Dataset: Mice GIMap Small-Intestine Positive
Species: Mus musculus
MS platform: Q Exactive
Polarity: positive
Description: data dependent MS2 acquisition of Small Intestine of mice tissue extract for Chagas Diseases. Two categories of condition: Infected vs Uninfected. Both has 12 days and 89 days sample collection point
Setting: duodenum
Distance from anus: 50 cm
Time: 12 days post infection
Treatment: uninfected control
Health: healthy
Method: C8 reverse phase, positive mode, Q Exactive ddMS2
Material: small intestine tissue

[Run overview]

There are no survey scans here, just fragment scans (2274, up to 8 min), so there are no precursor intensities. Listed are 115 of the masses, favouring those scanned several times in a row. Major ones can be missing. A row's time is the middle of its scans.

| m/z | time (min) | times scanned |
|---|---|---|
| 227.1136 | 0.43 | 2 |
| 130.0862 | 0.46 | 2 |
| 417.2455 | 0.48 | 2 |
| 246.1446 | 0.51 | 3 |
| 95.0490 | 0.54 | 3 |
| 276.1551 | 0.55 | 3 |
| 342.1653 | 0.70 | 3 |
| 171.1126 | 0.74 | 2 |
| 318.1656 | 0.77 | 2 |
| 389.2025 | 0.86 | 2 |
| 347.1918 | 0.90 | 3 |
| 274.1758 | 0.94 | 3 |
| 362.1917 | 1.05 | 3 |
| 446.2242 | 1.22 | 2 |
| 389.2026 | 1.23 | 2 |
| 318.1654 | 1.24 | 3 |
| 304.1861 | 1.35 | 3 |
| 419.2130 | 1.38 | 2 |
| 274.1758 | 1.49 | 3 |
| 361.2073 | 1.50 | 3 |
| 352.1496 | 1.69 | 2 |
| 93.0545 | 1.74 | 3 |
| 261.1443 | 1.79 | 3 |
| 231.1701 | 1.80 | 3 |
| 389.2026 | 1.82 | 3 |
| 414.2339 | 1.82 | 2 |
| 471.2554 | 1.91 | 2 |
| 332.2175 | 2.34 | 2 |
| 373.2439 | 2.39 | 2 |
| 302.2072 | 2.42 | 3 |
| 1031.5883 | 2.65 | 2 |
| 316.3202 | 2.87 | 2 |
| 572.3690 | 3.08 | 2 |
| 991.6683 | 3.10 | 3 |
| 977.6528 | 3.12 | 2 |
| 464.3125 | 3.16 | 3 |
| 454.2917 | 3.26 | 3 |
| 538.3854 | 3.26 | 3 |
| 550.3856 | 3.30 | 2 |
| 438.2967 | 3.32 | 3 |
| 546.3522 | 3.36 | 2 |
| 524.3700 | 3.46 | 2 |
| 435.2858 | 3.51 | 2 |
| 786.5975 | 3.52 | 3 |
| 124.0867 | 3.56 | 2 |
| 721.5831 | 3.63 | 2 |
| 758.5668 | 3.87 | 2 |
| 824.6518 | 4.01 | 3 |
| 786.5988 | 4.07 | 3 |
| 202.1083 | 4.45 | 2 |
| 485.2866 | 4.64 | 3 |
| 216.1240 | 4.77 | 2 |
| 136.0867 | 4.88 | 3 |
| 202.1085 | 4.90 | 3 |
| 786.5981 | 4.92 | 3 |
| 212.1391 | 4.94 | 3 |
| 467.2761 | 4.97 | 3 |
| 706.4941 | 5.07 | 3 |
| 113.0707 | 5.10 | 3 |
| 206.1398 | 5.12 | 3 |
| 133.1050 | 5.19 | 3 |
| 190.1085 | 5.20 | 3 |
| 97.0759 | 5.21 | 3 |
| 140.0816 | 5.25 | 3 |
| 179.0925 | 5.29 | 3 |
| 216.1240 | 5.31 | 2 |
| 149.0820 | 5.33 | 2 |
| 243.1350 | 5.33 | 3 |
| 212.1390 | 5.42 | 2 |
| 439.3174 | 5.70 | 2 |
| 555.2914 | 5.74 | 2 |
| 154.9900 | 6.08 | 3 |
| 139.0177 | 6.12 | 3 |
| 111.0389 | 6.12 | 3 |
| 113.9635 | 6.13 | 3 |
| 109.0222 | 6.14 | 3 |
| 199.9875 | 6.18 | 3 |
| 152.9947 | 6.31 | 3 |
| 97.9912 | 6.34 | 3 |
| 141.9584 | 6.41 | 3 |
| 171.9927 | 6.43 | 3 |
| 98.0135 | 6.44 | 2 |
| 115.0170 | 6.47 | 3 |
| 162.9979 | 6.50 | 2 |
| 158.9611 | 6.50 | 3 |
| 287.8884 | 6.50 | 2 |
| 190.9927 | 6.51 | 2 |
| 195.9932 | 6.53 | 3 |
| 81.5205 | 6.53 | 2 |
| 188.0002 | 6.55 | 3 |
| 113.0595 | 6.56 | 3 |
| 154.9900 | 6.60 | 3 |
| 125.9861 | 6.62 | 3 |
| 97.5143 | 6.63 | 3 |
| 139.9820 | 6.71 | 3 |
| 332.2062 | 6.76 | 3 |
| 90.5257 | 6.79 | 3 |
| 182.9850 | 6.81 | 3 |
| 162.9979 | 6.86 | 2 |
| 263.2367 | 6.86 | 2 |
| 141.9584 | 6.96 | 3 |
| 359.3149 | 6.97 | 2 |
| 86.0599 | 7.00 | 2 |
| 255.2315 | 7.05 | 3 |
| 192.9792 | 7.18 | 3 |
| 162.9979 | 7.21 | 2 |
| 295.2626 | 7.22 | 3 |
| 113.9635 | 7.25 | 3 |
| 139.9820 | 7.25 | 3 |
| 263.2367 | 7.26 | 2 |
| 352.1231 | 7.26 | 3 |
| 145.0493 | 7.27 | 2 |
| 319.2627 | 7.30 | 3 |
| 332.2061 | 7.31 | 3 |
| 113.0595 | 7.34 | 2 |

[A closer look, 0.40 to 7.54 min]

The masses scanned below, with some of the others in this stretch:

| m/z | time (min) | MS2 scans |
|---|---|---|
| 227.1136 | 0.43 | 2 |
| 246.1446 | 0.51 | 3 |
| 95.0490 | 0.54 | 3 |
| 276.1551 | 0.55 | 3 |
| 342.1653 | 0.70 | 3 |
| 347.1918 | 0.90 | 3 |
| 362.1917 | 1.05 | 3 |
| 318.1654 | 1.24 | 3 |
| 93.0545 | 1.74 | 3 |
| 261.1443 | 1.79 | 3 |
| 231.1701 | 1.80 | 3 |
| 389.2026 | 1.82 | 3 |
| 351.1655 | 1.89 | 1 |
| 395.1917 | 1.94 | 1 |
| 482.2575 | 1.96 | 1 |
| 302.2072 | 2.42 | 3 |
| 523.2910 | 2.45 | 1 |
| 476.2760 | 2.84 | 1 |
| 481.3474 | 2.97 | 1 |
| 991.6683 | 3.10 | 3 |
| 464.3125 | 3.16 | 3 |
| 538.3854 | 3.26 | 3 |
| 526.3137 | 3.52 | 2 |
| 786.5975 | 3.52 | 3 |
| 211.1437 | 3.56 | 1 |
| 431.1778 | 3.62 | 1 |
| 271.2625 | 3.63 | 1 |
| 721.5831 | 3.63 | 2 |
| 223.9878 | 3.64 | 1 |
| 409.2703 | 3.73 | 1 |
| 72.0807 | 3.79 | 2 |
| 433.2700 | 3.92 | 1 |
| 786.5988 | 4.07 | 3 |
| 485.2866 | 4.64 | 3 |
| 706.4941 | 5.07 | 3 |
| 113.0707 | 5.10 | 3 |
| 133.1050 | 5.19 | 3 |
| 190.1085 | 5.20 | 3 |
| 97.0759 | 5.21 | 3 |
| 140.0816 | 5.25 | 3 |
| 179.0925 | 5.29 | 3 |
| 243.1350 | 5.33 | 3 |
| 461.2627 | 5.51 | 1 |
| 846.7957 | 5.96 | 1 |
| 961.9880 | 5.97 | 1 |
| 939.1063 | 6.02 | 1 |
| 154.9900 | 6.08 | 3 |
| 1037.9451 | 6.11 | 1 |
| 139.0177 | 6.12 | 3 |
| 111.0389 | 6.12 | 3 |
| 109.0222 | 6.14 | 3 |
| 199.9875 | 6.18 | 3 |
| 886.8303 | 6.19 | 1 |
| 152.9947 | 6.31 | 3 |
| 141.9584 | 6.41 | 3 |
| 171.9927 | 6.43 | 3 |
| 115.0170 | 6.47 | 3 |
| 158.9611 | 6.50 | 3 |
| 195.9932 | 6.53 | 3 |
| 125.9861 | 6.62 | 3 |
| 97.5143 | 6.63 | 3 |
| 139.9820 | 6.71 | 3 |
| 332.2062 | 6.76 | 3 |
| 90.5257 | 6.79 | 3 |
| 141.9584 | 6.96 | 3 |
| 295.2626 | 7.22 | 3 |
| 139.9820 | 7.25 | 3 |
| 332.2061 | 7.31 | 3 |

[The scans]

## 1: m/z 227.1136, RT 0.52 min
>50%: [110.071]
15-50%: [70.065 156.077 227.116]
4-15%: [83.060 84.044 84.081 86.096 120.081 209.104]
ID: Level 3: related to the [M+H]+ ion of Histidinyl-Leucine, CC(C)CC(NC(=O)C(N)Cc1c[nH]cn1)C(=O)O, with -C3H6 (-42.0470 Da). Formula C9H14N4O3, [M+H]+. Treat the relationship as a lead only.
Peak formulas, by exact mass:
  227.116 C9H15N4O3+ (precursor)
  209.104 C9H13N4O2+
  156.077 C6H10N3O2+
  120.081 C8H10N+
  110.071 C5H8N3+
  86.096 C5H12N+
  84.081 C5H10N+
  84.044 C4H6NO+
  83.060 C4H7N2+
  70.065 C4H8N+

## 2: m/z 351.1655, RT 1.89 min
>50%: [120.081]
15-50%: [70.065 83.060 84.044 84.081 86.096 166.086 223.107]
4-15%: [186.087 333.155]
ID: [M+H]+ of C16H22N4O5; probably Gln-Gly-Phe, NC(=O)CCC(N)C(=O)NCC(=O)NC(Cc1ccccc1)C(=O)O or a near isomer. (p = 0.72). Likely class: Polypeptides.
Peak formulas, by exact mass:
  333.155 C16H21N4O4+
  223.107 C11H15N2O3+
  186.087 C7H12N3O3+
  166.086 C9H12NO2+
  120.081 C8H10N+
  86.096 C5H12N+
  84.081 C5H10N+
  84.044 C4H6NO+
  83.060 C4H7N2+
  70.065 C4H8N+

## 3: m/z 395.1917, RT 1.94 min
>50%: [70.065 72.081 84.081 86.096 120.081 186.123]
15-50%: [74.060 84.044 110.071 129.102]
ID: C18H27N4O6+; most likely C18H26N4O6 as [M+H]+. No structure assigned. A better scan would help confirm this. (p = 0.91).
Peak formulas, by exact mass:
  186.123 C8H16N3O2+
  129.102 C6H13N2O+
  120.081 C8H10N+
  110.071 C5H8N3+
  86.096 C5H12N+
  84.081 C5H10N+
  84.044 C4H6NO+
  74.060 C3H8NO+
  72.081 C4H10N+
  70.065 C4H8N+
Structure candidates for C18H26N4O6 [M+H]+, most likely first:
  20% CC(C)C(N)C(=O)NCC(=O)NCC(=O)NC(Cc1ccc(O)cc1)C(=O)O (in silico)
  80% something else

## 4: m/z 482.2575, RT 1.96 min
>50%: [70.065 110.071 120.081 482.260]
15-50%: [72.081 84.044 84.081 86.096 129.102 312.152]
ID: By mass alone: 129.102 C6H13N2O+, 120.081 C8H10N+, 110.071 C5H8N3+, 86.096 C5H12N+, 84.081 C5H10N+, 84.044 C4H6NO+, 72.081 C4H10N+, 70.065 C4H8N+. Possible markers: 120.081 (phenylalanine immonium), 110.071 (histidine immonium), 86.096 (leucine or isoleucine immonium).

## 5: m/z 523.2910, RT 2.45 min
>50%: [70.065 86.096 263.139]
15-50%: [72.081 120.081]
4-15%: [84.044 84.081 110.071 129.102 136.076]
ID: The ion is C29H39N4O5+. A better scan would help confirm this. (p = 0.91).
Peak formulas, by exact mass:
  263.139 C14H19N2O3+
  136.076 C8H10NO+
  129.102 C6H13N2O+
  120.081 C8H10N+
  110.071 C5H8N3+
  86.096 C5H12N+
  84.081 C5H10N+
  84.044 C4H6NO+
  72.081 C4H10N+
  70.065 C4H8N+

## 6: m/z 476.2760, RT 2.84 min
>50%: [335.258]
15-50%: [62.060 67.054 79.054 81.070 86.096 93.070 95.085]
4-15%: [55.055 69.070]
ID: Lipid: LPE 18:3 (C23H42NO7P, [M+H]+).
Peak formulas, by exact mass:
  335.258 C21H35O3+
  95.085 C7H11+
  93.070 C7H9+
  81.070 C6H9+
  79.054 C6H7+
  69.070 C5H9+
  67.054 C5H7+
  62.060 C2H8NO+
  55.055 C4H7+

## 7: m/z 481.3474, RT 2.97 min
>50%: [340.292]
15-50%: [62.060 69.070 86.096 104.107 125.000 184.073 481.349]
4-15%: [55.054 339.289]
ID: C24H51NO6P+; most likely C24H50NO6P as [M+H]+. No structure assigned. (p = 0.82) Likely class: Glycerophospholipids. What was isolated is the M+1 isotope of that ion.

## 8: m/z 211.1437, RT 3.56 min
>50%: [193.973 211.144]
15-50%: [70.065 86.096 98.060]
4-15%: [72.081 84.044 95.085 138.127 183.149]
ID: The ion is C11H19N2O2+. (p = 1.00).
Peak formulas, by exact mass:
  211.144 C11H19N2O2+ (precursor)
  183.149 C10H19N2O+
  138.127 C9H16N+
  98.060 C5H8NO+
  95.085 C7H11+
  86.096 C5H12N+
  84.044 C4H6NO+
  72.081 C4H10N+
  70.065 C4H8N+

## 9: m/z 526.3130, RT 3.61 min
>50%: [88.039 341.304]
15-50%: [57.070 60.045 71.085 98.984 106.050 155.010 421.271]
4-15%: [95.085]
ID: Tentatively the lipid LPS 18:0 (C24H48NO9P, [M+H]+). (p = 0.70).
Peak formulas, by exact mass:
  421.271 C21H42O6P+
  341.304 C21H41O3+
  155.010 C3H8O5P+
  106.050 C3H8NO3+
  98.984 H4O4P+
  95.085 C7H11+
  88.039 C3H6NO2+
  71.085 C5H11+
  60.045 C2H6NO+
  57.070 C4H9+

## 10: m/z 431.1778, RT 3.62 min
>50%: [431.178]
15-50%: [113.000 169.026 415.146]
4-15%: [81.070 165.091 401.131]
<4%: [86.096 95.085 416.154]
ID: Tentatively CC(C)(C)c1ccc2oc(-c3ccc(-c4nc5cc(C(C)(C)C)ccc5o4)s3)nc2c1 (C26H26N2O2S, [M+H]+). (p = 0.64).
Peak formulas, by exact mass:
  431.178 C26H27N2O2S+ (precursor)
  415.146 C25H23N2O2S+
  401.131 C24H21N2O2S+
  165.091 C10H13O2+
  95.085 C7H11+
  86.096 C5H12N+
  81.070 C6H9+
Structure candidates for C26H26N2O2S [M+H]+, most likely first:
  64% CC(C)(C)c1ccc2oc(-c3ccc(-c4nc5cc(C(C)(C)C)ccc5o4)s3)nc2c1
  5% CC1(C)CCN2CCC(C)(C)c3c2c1cc1cc(-c2nc4ccccc4s2)c(=O)oc31
  31% something else

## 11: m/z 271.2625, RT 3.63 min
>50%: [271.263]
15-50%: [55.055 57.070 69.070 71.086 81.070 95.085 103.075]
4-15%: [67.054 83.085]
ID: By mass alone: 103.075 C5H11O2+, 83.085 C6H11+, 71.086 C5H11+, 69.070 C5H9+, 67.054 C5H7+, 57.070 C4H9+, 55.055 C4H7+.

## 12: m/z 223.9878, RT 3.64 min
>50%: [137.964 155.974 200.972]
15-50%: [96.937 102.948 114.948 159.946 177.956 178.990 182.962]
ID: Likely inorganic or metal-containing ion. (p = 0.80)

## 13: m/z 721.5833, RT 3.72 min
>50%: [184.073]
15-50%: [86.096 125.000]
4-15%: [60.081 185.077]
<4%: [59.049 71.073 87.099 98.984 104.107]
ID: Candidate ion formulas, none certain: C39H82N2O7P+, score 0.79. Top candidate: [M+H]+ of C39H81N2O7P. Under C39H82N2O7P+: fragment formulas: 184.073 C5H15NO4P+, 125.000 C2H6O4P+, 86.096 C5H12N+, 60.081 C3H10N+.

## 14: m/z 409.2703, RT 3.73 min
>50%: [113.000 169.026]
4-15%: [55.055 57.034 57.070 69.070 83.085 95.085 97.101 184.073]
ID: C20H42O6P+; most likely C20H41O6P as [M+H]+. No structure assigned. (p = 0.90).
Peak formulas, by exact mass:
  169.026 C4H10O5P+
  113.000 CH6O4P+
  97.101 C7H13+
  95.085 C7H11+
  83.085 C6H11+
  69.070 C5H9+
  57.070 C4H9+
  57.034 C3H5O+
  55.055 C4H7+
Structure candidates for C20H41O6P [M+H]+, most likely first:
  19% CCCCCCCCCCCCCCCC1OCC(COP(=O)(O)OC)O1 (in silico)
  81% something else

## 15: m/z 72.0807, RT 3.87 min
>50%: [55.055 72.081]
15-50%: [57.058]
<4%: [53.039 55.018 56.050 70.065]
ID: The ion is C4H10N+. (p = 1.00).
Peak formulas, by exact mass:
  72.081 C4H10N+ (precursor)
  56.050 C3H6N+
  55.055 C4H7+

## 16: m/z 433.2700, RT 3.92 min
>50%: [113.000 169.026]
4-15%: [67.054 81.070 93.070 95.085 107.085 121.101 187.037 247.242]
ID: C22H42O6P+; most likely C22H41O6P as [M+H]+. No structure assigned. (p = 0.86).
Peak formulas, by exact mass:
  247.242 C18H31+
  187.037 C4H12O6P+
  169.026 C4H10O5P+
  121.101 C9H13+
  113.000 CH6O4P+
  107.085 C8H11+
  95.085 C7H11+
  93.070 C7H9+
  81.070 C6H9+
  67.054 C5H7+
Structure candidates, most likely first:
  26% CCCCCCCCC=CCCCCCCCC(=O)OCC1COP(=O)(OC)O1 as [M+H]+
  9% CCCCCC=CCC=CCCCCCCC=COCC(O)COP(=O)(O)OC as [M+H]+ (in silico)
  3% CCCCCCCCC=CCCCCCCCC(=O)OCC(O)COP(=O)(O)OC as [M+H-H2O]+
  62% something else

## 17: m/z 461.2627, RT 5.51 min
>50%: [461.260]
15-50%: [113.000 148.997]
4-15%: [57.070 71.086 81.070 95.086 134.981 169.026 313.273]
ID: Candidate ion formulas, none certain: C21H43NaO7P+, score 0.79. Top candidate: [M+Na]+ of C21H43O7P. Under C21H43NaO7P+: assigned product ions: 313.273 C19H37O3+, 148.997 C2H7NaO4P+, 134.981 CH5NaO4P+, 95.086 C7H11+, 81.070 C6H9+, 71.086 C5H11+, 57.070 C4H9+.

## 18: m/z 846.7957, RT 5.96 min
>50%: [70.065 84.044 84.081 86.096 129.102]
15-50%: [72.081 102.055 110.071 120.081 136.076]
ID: By mass alone: 136.076 C8H10NO+, 129.102 C6H13N2O+, 120.081 C8H10N+, 110.071 C5H8N3+, 102.055 C4H8NO2+, 86.096 C5H12N+, 84.081 C5H10N+, 84.044 C4H6NO+, 72.081 C4H10N+, 70.065 C4H8N+. Possible markers: 136.076 (tyrosine immonium), 120.081 (phenylalanine immonium), 110.071 (histidine immonium).

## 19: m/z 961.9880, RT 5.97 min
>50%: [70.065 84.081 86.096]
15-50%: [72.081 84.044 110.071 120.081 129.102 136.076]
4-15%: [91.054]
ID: By mass alone: 136.076 C8H10NO+, 129.102 C6H13N2O+, 120.081 C8H10N+, 110.071 C5H8N3+, 91.054 C7H7+, 86.096 C5H12N+, 84.081 C5H10N+, 84.044 C4H6NO+, 72.081 C4H10N+, 70.065 C4H8N+. Possible markers: 136.076 (tyrosine immonium), 120.081 (phenylalanine immonium), 110.071 (histidine immonium).

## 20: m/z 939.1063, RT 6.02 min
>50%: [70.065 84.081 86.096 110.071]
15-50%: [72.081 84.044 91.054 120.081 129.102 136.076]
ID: By mass alone: 136.076 C8H10NO+, 129.102 C6H13N2O+, 120.081 C8H10N+, 110.071 C5H8N3+, 91.054 C7H7+, 86.096 C5H12N+, 84.081 C5H10N+, 84.044 C4H6NO+, 72.081 C4H10N+, 70.065 C4H8N+. Possible markers: 136.076 (tyrosine immonium), 120.081 (phenylalanine immonium), 110.071 (histidine immonium).

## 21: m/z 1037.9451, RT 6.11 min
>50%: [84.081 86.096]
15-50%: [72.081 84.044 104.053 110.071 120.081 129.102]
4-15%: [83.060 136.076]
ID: By mass alone: 136.076 C8H10NO+, 129.102 C6H13N2O+, 120.081 C8H10N+, 110.071 C5H8N3+, 86.096 C5H12N+, 84.081 C5H10N+, 84.044 C4H6NO+, 83.060 C4H7N2+, 72.081 C4H10N+. Possible markers: 120.081 (phenylalanine immonium), 110.071 (histidine immonium), 86.096 (leucine or isoleucine immonium).

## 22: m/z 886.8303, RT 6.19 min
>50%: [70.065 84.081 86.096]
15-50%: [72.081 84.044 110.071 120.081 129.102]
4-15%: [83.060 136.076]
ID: By mass alone: 136.076 C8H10NO+, 129.102 C6H13N2O+, 120.081 C8H10N+, 110.071 C5H8N3+, 86.096 C5H12N+, 84.081 C5H10N+, 84.044 C4H6NO+, 83.060 C4H7N2+, 72.081 C4H10N+, 70.065 C4H8N+. Possible markers: 120.081 (phenylalanine immonium), 110.071 (histidine immonium), 86.096 (leucine or isoleucine immonium).

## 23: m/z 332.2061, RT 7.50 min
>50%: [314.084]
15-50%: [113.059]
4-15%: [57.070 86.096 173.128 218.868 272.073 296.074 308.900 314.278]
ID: By mass alone: 113.059 C6H9O2+, 86.096 C5H12N+, 57.070 C4H9+.

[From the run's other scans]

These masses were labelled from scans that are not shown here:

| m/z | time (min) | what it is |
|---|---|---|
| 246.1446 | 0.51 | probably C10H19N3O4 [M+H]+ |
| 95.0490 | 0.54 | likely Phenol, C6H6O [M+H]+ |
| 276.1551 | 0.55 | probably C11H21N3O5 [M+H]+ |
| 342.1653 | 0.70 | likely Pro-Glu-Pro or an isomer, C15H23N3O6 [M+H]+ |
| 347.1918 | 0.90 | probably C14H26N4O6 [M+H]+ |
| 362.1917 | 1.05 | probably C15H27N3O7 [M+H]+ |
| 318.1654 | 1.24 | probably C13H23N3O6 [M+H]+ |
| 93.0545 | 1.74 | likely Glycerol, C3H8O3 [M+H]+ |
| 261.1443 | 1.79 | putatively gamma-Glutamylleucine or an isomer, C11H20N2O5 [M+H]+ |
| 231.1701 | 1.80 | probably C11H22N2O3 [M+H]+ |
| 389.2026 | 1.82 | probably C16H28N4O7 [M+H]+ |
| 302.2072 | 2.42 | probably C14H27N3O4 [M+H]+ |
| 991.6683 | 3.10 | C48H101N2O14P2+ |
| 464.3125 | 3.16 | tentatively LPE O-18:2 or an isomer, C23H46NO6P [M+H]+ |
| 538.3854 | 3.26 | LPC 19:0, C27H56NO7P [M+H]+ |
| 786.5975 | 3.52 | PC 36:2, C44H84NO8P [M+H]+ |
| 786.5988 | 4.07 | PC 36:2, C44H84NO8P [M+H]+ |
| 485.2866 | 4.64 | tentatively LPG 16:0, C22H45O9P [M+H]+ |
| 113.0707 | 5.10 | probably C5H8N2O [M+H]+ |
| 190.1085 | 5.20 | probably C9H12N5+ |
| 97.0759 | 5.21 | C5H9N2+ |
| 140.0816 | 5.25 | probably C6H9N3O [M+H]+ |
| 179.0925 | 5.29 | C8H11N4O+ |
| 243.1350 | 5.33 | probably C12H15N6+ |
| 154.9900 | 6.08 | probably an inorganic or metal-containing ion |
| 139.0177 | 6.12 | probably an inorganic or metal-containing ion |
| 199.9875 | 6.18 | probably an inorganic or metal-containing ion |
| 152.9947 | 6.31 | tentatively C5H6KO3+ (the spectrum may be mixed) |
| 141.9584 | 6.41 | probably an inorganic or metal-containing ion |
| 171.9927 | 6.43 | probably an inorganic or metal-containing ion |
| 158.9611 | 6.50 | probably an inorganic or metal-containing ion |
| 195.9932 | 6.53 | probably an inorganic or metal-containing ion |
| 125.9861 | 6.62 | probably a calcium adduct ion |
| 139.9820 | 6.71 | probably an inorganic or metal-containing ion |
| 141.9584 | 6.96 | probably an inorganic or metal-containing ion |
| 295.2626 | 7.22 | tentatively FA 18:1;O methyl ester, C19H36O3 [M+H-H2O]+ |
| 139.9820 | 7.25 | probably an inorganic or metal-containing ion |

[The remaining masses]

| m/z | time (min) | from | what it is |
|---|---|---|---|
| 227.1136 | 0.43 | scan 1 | probably C9H14N4O3 [M+H]+ |
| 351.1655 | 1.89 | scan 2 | likely Gln-Gly-Phe or an isomer, C16H22N4O5 [M+H]+ |
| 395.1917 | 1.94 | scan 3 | probably C18H26N4O6 [M+H]+ |
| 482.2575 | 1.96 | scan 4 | not assigned |
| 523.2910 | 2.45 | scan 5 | probably C29H39N4O5+ |
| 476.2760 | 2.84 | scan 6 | LPE 18:3, C23H42NO7P [M+H]+ |
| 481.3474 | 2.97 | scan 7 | perhaps an isotope peak of C24H51NO6P+ |
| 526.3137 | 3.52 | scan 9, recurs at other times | tentatively LPS 18:0, C24H48NO9P [M+H]+ (perhaps background, or a peak's tail) |
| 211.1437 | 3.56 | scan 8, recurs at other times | C11H19N2O2+ (perhaps background, or a peak's tail) |
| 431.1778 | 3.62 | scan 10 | tentatively CC(C)(C)c1ccc2oc(-c3ccc(-c4nc5cc(C(C)(C)C)ccc5o4)s3)nc2c1, C26H26N2O2S [M+H]+, usually a lab contaminant |
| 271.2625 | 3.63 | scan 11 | not assigned |
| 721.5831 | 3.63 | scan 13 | not assigned |
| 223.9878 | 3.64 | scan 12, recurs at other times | probably an inorganic or metal-containing ion (perhaps background, or a peak's tail) |
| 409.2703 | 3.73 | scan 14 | probably C20H41O6P [M+H]+ |
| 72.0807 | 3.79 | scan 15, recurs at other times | C4H10N+ (perhaps background, or a peak's tail) |
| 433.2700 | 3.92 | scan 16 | probably C22H41O6P [M+H]+ |
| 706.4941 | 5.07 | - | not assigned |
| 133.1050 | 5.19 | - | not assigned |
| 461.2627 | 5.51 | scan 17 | not assigned |
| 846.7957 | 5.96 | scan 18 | not assigned |
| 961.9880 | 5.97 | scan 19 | not assigned |
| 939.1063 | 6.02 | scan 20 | not assigned |
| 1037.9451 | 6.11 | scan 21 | not assigned |
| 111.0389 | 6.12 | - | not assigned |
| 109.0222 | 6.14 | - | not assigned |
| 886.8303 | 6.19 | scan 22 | not assigned |
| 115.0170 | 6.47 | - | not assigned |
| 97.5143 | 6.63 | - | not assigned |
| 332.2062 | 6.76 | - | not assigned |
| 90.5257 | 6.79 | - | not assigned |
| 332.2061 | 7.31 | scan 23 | not assigned |